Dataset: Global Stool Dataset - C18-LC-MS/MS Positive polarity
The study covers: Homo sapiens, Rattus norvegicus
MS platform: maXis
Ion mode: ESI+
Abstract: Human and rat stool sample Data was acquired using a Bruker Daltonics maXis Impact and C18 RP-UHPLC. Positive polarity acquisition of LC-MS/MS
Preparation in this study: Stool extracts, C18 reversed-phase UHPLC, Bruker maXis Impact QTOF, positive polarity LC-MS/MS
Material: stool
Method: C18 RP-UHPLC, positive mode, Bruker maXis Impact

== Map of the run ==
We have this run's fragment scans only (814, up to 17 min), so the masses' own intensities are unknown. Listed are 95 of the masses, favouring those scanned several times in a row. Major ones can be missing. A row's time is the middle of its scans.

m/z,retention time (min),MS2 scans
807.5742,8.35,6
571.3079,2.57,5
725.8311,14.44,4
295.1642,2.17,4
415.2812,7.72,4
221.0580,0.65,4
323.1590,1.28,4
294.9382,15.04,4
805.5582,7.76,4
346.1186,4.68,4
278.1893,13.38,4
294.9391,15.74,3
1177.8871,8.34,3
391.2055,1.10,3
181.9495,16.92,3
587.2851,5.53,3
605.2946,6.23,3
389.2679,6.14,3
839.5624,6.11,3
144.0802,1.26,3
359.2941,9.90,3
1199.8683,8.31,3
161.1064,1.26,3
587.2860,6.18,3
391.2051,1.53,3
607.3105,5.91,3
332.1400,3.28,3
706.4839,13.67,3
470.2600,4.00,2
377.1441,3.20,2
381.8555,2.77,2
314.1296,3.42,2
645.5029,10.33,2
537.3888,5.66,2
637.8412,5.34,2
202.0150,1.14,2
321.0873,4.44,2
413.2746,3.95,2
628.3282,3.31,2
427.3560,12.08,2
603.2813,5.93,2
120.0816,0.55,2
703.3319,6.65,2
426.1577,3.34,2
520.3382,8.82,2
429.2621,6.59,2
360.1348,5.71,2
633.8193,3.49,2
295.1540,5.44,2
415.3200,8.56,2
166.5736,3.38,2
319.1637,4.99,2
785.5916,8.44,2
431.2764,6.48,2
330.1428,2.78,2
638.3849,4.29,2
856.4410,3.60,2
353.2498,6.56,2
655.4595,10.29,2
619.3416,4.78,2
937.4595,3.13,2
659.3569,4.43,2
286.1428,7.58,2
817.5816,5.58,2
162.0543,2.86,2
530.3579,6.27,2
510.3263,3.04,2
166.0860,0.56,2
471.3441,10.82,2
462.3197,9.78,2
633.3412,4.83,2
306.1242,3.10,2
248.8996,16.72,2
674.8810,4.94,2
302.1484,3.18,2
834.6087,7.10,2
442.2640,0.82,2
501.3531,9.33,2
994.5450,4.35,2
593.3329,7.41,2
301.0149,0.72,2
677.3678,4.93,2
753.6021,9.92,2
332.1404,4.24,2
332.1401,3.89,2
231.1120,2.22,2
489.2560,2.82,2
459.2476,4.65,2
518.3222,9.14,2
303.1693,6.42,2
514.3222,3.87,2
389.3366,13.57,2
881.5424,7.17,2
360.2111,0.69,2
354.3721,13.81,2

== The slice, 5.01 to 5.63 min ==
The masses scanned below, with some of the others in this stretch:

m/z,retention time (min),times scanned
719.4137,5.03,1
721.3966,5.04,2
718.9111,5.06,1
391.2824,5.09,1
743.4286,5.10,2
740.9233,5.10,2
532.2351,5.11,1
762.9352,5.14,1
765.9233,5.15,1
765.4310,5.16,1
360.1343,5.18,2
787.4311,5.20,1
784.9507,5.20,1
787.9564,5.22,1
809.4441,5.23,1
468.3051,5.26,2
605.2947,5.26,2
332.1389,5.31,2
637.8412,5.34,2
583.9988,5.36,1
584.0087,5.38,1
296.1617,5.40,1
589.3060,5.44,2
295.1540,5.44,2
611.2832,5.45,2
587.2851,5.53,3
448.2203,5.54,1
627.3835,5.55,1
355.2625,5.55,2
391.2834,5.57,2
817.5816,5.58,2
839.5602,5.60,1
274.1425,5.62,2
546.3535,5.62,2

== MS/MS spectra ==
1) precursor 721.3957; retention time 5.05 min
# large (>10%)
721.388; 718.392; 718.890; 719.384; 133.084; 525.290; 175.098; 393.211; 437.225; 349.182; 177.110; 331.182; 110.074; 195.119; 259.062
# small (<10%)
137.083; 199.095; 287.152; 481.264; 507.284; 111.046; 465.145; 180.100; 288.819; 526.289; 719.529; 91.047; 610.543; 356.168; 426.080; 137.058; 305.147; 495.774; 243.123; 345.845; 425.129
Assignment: Best ion formula, uncertain: C43H53N4O6+. This scan alone may not settle the call.
Peak assignments:
  m/z 137.058 C6H7N3O+•
  m/z 137.083 C8H11NO+•
  m/z 180.100 C8H12N4O+•
  m/z 199.095 C10H15O4+
  m/z 259.062 C17H9NO2+•
  m/z 287.152 C20H19N2+
  m/z 305.147 C16H21N2O4+
  m/z 349.182 C26H23N+•
  m/z 356.168 C15H24N4O6+•
  m/z 393.211 C19H29N4O5+
  m/z 426.080 C24H14N2O6+•
  m/z 437.225 C34H29+
  m/z 465.145 C28H21N2O5+

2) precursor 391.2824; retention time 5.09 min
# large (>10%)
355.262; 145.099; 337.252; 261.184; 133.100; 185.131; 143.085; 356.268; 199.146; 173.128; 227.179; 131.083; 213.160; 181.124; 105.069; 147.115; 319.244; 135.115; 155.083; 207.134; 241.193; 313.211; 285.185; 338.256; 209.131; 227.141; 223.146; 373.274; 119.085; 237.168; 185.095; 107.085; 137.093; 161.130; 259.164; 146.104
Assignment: The ion is C24H39O4+.

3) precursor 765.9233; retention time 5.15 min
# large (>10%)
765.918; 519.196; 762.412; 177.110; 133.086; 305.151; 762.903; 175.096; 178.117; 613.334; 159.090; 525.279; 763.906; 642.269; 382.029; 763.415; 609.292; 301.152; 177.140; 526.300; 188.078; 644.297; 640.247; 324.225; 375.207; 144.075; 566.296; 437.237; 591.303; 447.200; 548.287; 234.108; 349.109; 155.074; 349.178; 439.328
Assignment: By mass alone: 159.090 C10H11N2+, 133.086 C6H13O3+. Possible markers: 159.090 (tryptophan immonium), 133.086 (polyethylene glycol unit).

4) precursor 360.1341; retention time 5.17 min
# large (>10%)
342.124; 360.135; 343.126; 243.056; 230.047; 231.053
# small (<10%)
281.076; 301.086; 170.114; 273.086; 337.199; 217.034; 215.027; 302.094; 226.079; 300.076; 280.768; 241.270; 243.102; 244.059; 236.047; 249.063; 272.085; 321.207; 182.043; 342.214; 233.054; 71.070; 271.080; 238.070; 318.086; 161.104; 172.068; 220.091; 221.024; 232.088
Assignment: [M+H]+ of C18H18FN3O4; a weak lead is O=CN1CCN(c2cc3c(cc2F)c(=O)c(C(=O)O)cn3C2CC2)CC1 or something close to it.
Peak assignments:
  m/z 243.056 C13H8FN2O2+
  m/z 273.086 C14H13N2O4+
  m/z 301.086 C17H14FO4+
  m/z 342.124 C18H17FN3O3+
  m/z 360.135 precursor
Structure candidates for C18H18FN3O4 [M+H]+, most likely first:
  O=CN1CCN(c2cc3c(cc2F)c(=O)c(C(=O)O)cn3C2CC2)CC1 (0.27)
  CN1CCN(c2cc3c(cc2F)c(=O)c(C(=O)O)cn3C2CC2)CC1=O (0.24)
  O=C1CCN(c2cc3c(cc2F)c(=O)c(C(=O)O)cn3C2CC2)CCN1 (0.09)
  none of these (0.40)

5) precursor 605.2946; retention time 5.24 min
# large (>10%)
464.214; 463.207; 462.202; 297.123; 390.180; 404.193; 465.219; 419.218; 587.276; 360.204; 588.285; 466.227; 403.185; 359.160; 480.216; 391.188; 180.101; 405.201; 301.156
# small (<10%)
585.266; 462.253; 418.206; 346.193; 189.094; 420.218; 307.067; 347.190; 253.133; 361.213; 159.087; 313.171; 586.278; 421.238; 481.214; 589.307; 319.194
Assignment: Likely formula C33H40N4O7 ([M+H]+, ion C33H41N4O7+). Likely class: Tetrapyrroles and derivatives.
Peak assignments:
  m/z 159.087 C5H11N4O2+
  m/z 180.101 C10H14NO2+
  m/z 253.133 C16H17N2O+
  m/z 297.123 C17H17N2O3+
  m/z 307.067 C12H11N4O6+
  m/z 313.171 C10H25N4O7+
  m/z 319.194 C13H27N4O5+
  m/z 346.193 C15H28N3O6+
  m/z 347.190 C14H27N4O6+
  m/z 359.160 C19H23N2O5+
  m/z 360.204 C23H26N3O+
  m/z 361.213 C25H29O2+
  m/z 390.180 C23H24N3O3+
  m/z 391.188 C25H27O4+
  m/z 403.185 C21H27N2O6+
  m/z 404.193 C24H26N3O3+
  m/z 419.218 C27H31O4+
  m/z 462.253 C31H32N3O+
  m/z 463.207 C28H31O6+
  m/z 464.214 C26H30N3O5+
  m/z 480.216 C31H30NO4+

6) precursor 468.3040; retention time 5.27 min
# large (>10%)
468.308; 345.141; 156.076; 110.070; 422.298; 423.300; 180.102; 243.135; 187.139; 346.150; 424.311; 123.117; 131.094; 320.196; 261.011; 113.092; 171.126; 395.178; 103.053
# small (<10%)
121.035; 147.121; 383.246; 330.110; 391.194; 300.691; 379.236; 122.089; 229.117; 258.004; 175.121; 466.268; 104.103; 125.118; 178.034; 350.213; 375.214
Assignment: Mass differences fit CO2 to 424.311, CH2O2 to 422.298. By mass alone: 123.117 C9H15+, 110.070 C5H8N3+, 103.053 C8H7+. Possible markers: 110.070 (histidine immonium).

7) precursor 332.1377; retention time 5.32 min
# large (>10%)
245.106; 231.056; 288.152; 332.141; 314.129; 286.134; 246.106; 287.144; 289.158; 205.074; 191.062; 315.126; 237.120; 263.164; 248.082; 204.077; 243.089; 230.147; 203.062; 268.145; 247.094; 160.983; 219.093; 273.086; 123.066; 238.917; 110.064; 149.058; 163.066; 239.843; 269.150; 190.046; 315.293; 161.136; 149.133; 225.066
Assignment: Likely formula C17H18FN3O3 ([M+H]+, ion C17H19FN3O3+). Likely class: Quinolines and derivatives. This scan alone may not settle the call.
Peak assignments:
  m/z 149.058 C9H9O2+
  m/z 163.066 C9H8FN2+
  m/z 204.077 C7H11FN3O3+
  m/z 205.074 C14H9N2+
  m/z 219.093 C12H12FN2O+
  m/z 231.056 C12H8FN2O2+
  m/z 243.089 C17H11N2+
  m/z 247.094 C12H13N3O3+•
  m/z 248.082 C12H11FN3O2+
  m/z 269.150 C16H19N3O+•
  m/z 286.134 C16H17FN3O+
  m/z 314.129 C17H17FN3O2+
  m/z 332.141 precursor

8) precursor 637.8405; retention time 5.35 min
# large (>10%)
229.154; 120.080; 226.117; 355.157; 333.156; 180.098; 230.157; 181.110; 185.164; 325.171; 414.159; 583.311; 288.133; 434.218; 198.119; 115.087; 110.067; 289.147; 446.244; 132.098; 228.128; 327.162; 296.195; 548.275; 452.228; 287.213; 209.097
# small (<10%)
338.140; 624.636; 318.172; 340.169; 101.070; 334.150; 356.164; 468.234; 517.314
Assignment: By mass alone: 120.080 C8H10N+, 115.087 C5H11N2O+, 101.070 C4H9N2O+. Possible markers: 120.080 (phenylalanine immonium).

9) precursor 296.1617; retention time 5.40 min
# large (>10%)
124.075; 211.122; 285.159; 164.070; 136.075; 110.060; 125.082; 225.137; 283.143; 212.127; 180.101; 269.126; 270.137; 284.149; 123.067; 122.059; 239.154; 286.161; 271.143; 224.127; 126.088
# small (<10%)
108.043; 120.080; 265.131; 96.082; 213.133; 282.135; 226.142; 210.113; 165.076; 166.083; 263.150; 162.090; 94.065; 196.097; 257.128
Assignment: By mass alone: 136.075 C8H10NO+, 120.080 C8H10N+, 110.060 C6H8NO+, 94.065 C6H8N+. Possible markers: 136.075 (tyrosine immonium).

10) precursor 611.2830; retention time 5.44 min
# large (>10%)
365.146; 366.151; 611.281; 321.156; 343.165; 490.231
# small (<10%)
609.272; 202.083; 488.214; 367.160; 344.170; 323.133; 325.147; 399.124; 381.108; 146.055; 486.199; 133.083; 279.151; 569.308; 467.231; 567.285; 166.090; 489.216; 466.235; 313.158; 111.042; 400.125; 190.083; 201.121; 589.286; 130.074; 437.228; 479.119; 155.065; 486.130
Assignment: Likely formula C33H40N4O6 ([M+Na]+, ion C33H40N4NaO6+). Likely class: Tetrapyrroles and derivatives.
Peak assignments:
  m/z 146.055 C4H8N3O3+
  m/z 202.083 C10H13NNaO2+
  m/z 399.124 C17H20N4NaO6+
  m/z 611.281 precursor
Structure candidates for C33H40N4O6 [M+Na]+, most likely first:
  C=CC1=C(C)C(CC2=NC(=Cc3[nH]c(CC4NC(=O)C(C)=C4CC)c(C)c3CCC(=O)O)C(CCC(=O)O)=C2C)NC1=O (0.42)
  none of these (0.58)

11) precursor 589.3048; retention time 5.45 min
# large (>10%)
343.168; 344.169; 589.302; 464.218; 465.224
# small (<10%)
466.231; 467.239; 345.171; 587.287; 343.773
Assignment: [M+H]+ of C33H40N4O6; best candidate, uncertain: C=CC1=C(C)C(CC2=NC(=Cc3[nH]c(CC4NC(=O)C(C)=C4CC)c(C)c3CCC(=O)O)C(CCC(=O)O)=C2C)NC1=O.
Peak assignments:
  m/z 343.168 C24H23O2+
  m/z 465.224 C28H33O6+
  m/z 466.231 C26H32N3O5+
  m/z 589.302 precursor
Structure candidates for C33H40N4O6 [M+H]+, most likely first:
  C=CC1=C(C)C(CC2=NC(=Cc3[nH]c(CC4NC(=O)C(C)=C4CC)c(C)c3CCC(=O)O)C(CCC(=O)O)=C2C)NC1=O (0.59)
  none of these (0.41)

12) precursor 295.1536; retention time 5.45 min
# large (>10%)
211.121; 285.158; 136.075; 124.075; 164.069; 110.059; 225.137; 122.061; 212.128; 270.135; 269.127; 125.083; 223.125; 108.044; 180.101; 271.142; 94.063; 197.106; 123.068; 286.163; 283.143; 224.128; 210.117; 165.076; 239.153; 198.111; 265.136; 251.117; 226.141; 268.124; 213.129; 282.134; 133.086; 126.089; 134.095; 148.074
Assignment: By mass alone: 136.075 C8H10NO+, 134.095 C9H12N+, 133.086 C6H13O3+, 108.044 C6H6NO+. Possible markers: 136.075 (tyrosine immonium).

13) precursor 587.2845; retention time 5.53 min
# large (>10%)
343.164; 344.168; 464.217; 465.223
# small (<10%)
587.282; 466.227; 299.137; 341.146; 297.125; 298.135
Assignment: Likely formula C33H38N4O6 ([M+H]+, ion C33H39N4O6+). Likely class: Tetrapyrroles and derivatives.
Peak assignments:
  m/z 299.137 C17H19N2O3+
  m/z 343.164 C19H23N2O4+
  m/z 465.223 C28H33O6+
  m/z 587.282 precursor
Structure candidates for C33H38N4O6 [M+H]+, most likely first:
  C=CC1=C(C)C(Cc2[nH]c(C=C3N=C(CC4NC(=O)C(C)=C4C=C)C(C)=C3CCC(=O)O)c(CCC(=O)O)c2C)NC1=O (in silico) (0.13)
  none of these (0.87)

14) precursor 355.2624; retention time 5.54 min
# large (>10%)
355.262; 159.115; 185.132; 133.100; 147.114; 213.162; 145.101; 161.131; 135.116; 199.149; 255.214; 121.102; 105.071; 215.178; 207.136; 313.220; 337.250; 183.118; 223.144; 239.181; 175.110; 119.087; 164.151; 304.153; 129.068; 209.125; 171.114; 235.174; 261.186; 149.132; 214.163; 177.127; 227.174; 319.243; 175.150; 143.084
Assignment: The ion is C24H35O2+. Possibly formed in the source.

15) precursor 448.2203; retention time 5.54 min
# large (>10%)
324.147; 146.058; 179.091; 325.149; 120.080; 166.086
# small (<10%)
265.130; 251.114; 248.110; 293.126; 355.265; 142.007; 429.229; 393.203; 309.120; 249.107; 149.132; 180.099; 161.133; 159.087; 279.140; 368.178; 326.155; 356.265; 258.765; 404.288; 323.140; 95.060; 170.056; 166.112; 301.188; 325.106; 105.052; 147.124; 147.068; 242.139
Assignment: By mass alone: 161.133 C12H17+, 149.132 C11H17+, 120.080 C8H10N+.

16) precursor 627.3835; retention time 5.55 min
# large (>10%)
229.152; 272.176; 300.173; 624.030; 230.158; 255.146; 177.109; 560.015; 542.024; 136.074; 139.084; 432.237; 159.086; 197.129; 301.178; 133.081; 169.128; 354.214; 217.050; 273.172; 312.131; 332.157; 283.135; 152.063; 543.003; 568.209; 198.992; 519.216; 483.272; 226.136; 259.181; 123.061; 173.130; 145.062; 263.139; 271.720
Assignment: Likely formula C33H50N6O6 ([M+H]+, ion C33H51N6O6+). This scan alone may not settle the call.
Peak assignments:
  m/z 136.074 C8H10NO+
  m/z 139.084 C5H9N5+•
  m/z 145.062 C8H7N3+•
  m/z 159.086 C5H11N4O2+
  m/z 229.152 C11H21N2O3+
  m/z 259.181 C16H23N2O+
  m/z 263.139 C14H19N2O3+
  m/z 273.172 C17H23NO2+•
  m/z 283.135 C7H19N6O6+
  m/z 300.173 C22H22N+
  m/z 354.214 C21H28N3O2+
  m/z 432.237 C24H34NO6+

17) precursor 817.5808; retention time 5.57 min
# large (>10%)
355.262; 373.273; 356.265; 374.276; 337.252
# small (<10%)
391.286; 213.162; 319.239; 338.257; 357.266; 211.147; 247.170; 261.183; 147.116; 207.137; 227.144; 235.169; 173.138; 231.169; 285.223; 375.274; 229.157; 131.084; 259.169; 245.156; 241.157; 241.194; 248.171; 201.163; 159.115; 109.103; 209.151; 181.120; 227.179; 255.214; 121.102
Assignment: The ion is C48H81O10+.
Peak assignments:
  m/z 147.116 C11H15+
  m/z 207.137 C13H19O2+
  m/z 211.147 C16H19+
  m/z 213.162 C16H21+
  m/z 261.183 C17H25O2+
  m/z 319.239 C24H31+
  m/z 337.252 C24H33O+
  m/z 355.262 C24H35O2+
  m/z 373.273 C24H37O3+

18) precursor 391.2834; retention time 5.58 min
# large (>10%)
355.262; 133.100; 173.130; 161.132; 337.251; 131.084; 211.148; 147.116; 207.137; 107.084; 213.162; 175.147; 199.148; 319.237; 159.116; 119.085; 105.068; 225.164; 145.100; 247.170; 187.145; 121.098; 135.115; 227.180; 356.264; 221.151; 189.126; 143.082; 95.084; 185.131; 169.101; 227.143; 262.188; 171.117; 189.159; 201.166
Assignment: Likely formula C24H38O4 ([M+H]+, ion C24H39O4+).
Peak assignments:
  m/z 119.085 C9H11+
  m/z 131.084 C10H11+
  m/z 133.100 C10H13+
  m/z 145.100 C11H13+
  m/z 147.116 C11H15+
  m/z 159.116 C12H15+
  m/z 161.132 C12H17+
  m/z 169.101 C13H13+
  m/z 175.147 C13H19+
  m/z 185.131 C14H17+
  m/z 189.126 C13H17O+
  m/z 199.148 C15H19+
  m/z 207.137 C13H19O2+
  m/z 211.148 C16H19+
  m/z 213.162 C16H21+
  m/z 221.151 C14H21O2+
  m/z 337.251 C24H33O+
  m/z 355.262 C24H35O2+
Structure candidates, most likely first:
  CC(CCC(=O)O)C1CCC2C3CC(=O)C4CC(O)CCC4(C)C3CCC12C as [M+H]+ (0.16)
  3beta,7beta-Dihydroxychol-5-en-24-oic Acid, CC(CCC(=O)O)C1CCC2C3C(O)C=C4CC(O)CCC4(C)C3CCC12C as [M+H]+ (0.06)
  Muricholic acid, CC(CCC(=O)O)C1CCC2C3C(O)C(O)C4CC(O)CCC4(C)C3CCC12C as [M+H-H2O]+ (0.04)
  12alpha-hydroxy-3-oxo-5beta-cholan-24-oate, CC(CCC(=O)O)C1CCC2C3CCC4CC(=O)CCC4(C)C3CC(O)C12C as [M+H]+ (0.04)
  none of these (0.70)

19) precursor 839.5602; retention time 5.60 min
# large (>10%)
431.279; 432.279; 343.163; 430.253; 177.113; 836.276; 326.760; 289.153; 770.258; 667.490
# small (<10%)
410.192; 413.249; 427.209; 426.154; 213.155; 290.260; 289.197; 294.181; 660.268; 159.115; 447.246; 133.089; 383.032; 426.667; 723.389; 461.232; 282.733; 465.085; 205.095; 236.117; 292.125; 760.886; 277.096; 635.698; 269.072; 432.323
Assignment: The ion is C48H80NaO10+. Another ion of the same compound would help confirm this.
Peak assignments:
  m/z 289.153 C19H22NaO+
  m/z 431.279 C26H39O5+
  m/z 447.246 C27H36NaO4+

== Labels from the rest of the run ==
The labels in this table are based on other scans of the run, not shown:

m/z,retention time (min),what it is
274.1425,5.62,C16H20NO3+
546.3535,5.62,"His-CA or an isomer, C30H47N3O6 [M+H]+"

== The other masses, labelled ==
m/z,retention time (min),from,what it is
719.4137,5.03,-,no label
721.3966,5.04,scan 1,tentatively C43H53N4O6+
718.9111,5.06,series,"likely a PEG-type polymer or detergent, one of a series with steps of C2H4O"
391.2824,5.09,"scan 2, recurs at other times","probably C24H39O4+ (perhaps background, or a peak's tail)"
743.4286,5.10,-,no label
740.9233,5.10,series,"likely a PEG-type polymer or detergent, one of a series with steps of C2H4O"
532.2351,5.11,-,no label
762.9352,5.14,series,"likely a PEG-type polymer or detergent, one of a series with steps of C2H4O"
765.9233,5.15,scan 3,no label
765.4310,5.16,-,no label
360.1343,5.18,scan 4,"tentatively O=CN1CCN(c2cc3c(cc2F)c(=O)c(C(=O)O)cn3C2CC2)CC1 or an isomer, C18H18FN3O4 [M+H]+"
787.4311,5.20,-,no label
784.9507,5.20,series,"likely a PEG-type polymer or detergent, one of a series with steps of C2H4O"
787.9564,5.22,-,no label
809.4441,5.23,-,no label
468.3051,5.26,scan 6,no label
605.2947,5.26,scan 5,probably C33H40N4O7 [M+H]+
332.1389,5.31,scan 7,probably C17H18FN3O3 [M+H]+
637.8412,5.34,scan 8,no label
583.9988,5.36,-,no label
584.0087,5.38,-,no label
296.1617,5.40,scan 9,no label
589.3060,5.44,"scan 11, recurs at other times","tentatively C=CC1=C(C)C(CC2=NC(=Cc3[nH]c(CC4NC(=O)C(C)=C4CC)c(C)c3CCC(=O)O)C(CCC(=O)O)=C2C)NC1=O, C33H40N4O6 [M+H]+ (perhaps background, or a peak's tail)"
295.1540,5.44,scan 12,no label
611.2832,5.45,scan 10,probably C33H40N4O6 [M+Na]+
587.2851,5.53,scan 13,probably C33H38N4O6 [M+H]+
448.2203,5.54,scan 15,no label
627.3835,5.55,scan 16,probably C33H50N6O6 [M+H]+
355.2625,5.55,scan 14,probably C24H35O2+
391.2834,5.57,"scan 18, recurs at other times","probably C24H38O4 [M+H]+ (perhaps background, or a peak's tail)"
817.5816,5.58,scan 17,C48H81O10+
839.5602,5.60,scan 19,probably C48H80NaO10+